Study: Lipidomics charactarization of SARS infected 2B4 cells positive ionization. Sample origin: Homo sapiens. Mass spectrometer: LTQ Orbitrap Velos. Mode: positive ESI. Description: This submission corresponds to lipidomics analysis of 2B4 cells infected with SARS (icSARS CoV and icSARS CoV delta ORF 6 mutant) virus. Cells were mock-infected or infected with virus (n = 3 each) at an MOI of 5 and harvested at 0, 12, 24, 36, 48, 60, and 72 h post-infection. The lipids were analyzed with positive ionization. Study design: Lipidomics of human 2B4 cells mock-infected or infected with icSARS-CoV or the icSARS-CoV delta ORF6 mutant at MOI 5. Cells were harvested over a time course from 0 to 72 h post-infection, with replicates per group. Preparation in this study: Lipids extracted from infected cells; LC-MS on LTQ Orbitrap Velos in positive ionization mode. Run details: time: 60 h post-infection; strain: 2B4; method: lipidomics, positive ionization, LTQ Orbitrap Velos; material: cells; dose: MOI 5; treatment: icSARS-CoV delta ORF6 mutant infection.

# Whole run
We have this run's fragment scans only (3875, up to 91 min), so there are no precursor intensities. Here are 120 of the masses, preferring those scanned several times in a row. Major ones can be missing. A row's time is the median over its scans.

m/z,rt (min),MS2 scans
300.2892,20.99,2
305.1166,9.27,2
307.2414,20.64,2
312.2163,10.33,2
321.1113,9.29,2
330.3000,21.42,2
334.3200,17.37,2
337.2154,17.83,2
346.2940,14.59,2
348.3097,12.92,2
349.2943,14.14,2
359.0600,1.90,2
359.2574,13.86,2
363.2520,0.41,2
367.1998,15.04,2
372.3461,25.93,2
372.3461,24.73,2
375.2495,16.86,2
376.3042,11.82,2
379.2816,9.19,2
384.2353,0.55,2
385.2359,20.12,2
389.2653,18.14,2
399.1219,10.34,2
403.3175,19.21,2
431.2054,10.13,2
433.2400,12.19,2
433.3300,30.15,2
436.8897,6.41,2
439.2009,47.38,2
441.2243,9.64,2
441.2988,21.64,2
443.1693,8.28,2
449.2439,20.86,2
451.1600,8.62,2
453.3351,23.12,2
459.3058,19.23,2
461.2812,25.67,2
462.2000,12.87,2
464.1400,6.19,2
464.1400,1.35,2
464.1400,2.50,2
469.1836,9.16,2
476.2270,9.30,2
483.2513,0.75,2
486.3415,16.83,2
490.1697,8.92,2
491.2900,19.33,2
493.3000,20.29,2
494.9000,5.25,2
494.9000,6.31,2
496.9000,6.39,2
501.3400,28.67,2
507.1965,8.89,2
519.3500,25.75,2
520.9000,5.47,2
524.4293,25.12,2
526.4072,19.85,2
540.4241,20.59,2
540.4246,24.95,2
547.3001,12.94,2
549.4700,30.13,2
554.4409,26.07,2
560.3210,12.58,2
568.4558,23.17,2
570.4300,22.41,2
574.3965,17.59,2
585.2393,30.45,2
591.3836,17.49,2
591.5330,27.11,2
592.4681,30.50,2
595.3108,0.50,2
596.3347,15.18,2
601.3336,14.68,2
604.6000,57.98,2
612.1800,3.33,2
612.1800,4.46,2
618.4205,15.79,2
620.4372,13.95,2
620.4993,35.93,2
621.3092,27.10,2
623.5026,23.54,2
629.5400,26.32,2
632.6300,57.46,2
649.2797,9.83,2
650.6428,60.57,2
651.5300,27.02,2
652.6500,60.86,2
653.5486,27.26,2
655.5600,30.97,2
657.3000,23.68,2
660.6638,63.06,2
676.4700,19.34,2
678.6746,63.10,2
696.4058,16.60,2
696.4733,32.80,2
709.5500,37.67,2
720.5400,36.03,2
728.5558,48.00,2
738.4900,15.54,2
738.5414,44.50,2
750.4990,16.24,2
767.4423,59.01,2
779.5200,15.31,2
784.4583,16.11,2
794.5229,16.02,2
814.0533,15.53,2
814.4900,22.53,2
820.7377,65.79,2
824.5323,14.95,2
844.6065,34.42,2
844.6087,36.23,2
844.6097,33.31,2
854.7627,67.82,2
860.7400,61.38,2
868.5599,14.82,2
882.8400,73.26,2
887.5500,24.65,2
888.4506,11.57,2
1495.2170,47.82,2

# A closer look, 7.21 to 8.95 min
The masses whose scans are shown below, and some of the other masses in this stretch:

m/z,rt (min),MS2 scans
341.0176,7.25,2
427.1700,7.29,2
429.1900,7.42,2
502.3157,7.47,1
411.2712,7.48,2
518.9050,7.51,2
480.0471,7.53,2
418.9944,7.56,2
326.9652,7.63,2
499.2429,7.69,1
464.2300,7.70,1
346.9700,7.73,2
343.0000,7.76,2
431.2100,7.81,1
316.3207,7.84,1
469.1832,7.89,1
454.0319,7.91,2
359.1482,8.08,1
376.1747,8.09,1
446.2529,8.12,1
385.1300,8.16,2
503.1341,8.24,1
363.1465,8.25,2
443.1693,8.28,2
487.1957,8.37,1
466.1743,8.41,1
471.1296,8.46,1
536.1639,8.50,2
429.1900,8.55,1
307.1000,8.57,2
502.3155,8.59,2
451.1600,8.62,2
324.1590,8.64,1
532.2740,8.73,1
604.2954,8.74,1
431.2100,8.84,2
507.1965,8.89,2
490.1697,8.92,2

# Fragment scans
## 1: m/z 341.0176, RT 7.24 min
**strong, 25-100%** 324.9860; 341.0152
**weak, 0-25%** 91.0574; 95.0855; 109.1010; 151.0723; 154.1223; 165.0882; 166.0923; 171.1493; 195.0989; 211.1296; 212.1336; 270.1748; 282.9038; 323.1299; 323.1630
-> Low-mass fragments fit 109.1010 C8H13+, 95.0855 C7H11+.

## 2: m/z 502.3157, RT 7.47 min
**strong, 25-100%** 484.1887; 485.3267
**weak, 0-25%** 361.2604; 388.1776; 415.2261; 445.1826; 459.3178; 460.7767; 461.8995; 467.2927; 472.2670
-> Tentative composition C29H44NO6+. A better scan would help confirm this. Some main peaks are unassigned, so the spectrum may be mixed.

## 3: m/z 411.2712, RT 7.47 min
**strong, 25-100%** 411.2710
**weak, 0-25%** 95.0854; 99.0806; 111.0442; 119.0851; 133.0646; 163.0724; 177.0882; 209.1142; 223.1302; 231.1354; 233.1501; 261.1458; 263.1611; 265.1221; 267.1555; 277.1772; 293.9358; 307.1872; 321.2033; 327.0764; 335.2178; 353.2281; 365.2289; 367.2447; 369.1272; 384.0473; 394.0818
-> Precursor loses C2H6O to 365.2289. Low-mass fragments fit 99.0806 C6H11O+.

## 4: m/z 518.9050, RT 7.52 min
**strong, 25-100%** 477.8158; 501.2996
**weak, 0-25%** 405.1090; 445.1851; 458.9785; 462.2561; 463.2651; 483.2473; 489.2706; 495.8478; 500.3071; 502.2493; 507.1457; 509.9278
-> Reads as inorganic or metal-containing ion. A better scan would help confirm this.

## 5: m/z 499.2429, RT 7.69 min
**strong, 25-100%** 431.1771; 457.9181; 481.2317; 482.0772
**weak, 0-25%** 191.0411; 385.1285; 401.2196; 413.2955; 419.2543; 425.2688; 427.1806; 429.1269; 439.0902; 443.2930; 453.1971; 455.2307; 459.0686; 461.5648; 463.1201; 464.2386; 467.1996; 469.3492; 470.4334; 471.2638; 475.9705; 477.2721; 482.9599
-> Tentative composition C27H35N2O7+.

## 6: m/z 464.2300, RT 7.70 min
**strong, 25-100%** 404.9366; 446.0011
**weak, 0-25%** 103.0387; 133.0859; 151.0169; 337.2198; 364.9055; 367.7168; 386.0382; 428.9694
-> Low-mass fragments fit 133.0859 C6H13O3+, 103.0387 C4H7O3+. Possible markers: 133.0859 (polyethylene glycol unit).

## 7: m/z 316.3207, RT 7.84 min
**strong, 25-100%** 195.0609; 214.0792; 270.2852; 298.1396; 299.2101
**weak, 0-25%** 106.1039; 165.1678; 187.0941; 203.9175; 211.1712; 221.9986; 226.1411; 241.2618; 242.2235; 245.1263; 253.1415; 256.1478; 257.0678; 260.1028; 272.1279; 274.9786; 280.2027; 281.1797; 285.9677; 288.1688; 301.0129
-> Tentative composition C19H42NO2+. Some main peaks are unassigned, so the spectrum may be mixed.

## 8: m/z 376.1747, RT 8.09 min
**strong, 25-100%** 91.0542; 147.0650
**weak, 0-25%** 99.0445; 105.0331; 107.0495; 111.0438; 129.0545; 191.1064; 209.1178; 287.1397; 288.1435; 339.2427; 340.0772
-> Likely formula C20H22O6 ([M+NH4]+, ion C20H26NO6+).
Peak formulas, by exact mass:
  91.0542 C7H7+
  99.0445 C5H7O2+
  105.0331 C7H5O+
  107.0495 C7H7O+
  111.0438 C6H7O2+
  129.0545 C6H9O3+
  147.0650 C6H11O4+
  191.1064 C12H15O2+
  209.1178 C12H17O3+
Structure candidates for C20H22O6 [M+NH4]+, most likely first:
  OCC(O)C1OC(c2ccccc2)OC2COC(c3ccccc3)OC21: 13%
  OC1COC(c2ccccc2)OC1C(O)C1COC(c2ccccc2)O1: 8%
  OCC1OC(c2ccccc2)OC2C(CO)OC(c3ccccc3)OC12: 8%
  OC(C1COC(c2ccccc2)O1)C(O)C1COC(c2ccccc2)O1: 7%
  OC1COC(c2ccccc2)OC(C2COC(c3ccccc3)O2)C1O: 5%
  something else: 59%

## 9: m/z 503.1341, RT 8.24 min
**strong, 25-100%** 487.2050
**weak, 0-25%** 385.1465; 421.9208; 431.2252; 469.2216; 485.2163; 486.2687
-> Tentative composition C29H19N4O5+. A better scan would help confirm this. Some main peaks are unassigned, so the spectrum may be mixed.

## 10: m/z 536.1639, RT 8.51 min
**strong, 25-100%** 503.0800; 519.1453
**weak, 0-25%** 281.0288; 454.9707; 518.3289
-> Reads as siloxane background ion. A better scan would help confirm this.

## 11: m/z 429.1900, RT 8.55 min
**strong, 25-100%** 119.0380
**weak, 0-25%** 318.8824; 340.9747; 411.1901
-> Tentative composition C24H29O7+. Another ion of the same compound would help confirm this. Some main peaks are unassigned, so the spectrum may be mixed.

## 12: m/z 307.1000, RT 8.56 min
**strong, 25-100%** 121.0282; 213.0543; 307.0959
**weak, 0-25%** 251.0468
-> Ranked ion formulas (unconfirmed): C16H19O4S+ 0.11.

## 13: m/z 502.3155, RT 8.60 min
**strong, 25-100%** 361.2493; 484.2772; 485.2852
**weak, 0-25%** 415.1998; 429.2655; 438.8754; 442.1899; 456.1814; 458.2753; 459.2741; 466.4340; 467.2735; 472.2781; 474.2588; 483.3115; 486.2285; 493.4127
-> Ranked ion formulas (unconfirmed): C22H49NO9P+ 0.14; C27H45NNaO6+ 0.08.

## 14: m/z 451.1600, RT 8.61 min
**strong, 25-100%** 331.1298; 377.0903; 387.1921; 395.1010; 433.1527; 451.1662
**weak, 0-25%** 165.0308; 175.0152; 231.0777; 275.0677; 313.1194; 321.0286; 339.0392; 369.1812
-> Ranked ion formulas (unconfirmed): C21H28N2O7P+ 0.32.

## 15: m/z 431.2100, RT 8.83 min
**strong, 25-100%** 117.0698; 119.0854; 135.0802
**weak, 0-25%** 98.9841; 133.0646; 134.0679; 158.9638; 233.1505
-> Low-mass fragments fit 119.0854 C9H11+, 117.0698 C9H9+.

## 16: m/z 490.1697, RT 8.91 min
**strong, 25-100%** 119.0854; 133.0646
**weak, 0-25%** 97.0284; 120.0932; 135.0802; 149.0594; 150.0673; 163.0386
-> Ranked ion formulas (unconfirmed): C24H28NO10+ 0.74. Assuming C24H28NO10+: assigned ions: 163.0386 C9H7O3+, 149.0594 C9H9O2+, 135.0802 C9H11O+, 133.0646 C9H9O+, 119.0854 C9H11+, 97.0284 C5H5O2+.

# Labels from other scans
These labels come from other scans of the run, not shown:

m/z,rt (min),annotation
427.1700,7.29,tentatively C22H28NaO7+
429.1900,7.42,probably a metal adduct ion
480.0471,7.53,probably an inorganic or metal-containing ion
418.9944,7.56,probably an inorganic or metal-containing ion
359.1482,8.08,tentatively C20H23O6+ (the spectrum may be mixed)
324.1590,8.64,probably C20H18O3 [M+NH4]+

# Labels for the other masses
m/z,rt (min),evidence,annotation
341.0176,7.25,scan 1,unknown
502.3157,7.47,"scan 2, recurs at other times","tentatively C29H44NO6+ (the spectrum may be mixed) (perhaps background, or a peak's tail)"
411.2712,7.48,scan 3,unknown
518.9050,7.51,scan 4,probably an inorganic or metal-containing ion
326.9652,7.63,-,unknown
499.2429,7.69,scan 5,tentatively C27H35N2O7+
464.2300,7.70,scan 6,unknown
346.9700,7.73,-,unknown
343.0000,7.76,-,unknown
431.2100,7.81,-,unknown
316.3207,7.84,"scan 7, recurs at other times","tentatively C19H42NO2+ (the spectrum may be mixed) (perhaps background, or a peak's tail)"
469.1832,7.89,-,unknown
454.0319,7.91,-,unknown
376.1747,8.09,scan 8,probably C20H22O6 [M+NH4]+
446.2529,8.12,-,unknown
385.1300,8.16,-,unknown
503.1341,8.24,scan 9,tentatively C29H19N4O5+ (the spectrum may be mixed)
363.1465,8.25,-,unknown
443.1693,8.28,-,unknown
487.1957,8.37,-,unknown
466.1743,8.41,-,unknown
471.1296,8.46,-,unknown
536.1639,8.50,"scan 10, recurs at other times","probably a siloxane background ion (perhaps background, or a peak's tail)"
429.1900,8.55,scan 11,tentatively C24H29O7+ (the spectrum may be mixed)
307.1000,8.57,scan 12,unknown
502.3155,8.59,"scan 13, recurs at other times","unknown (perhaps background, or a peak's tail)"
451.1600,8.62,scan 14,unknown
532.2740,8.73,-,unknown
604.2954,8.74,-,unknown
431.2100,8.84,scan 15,unknown
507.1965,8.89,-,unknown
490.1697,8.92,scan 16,unknown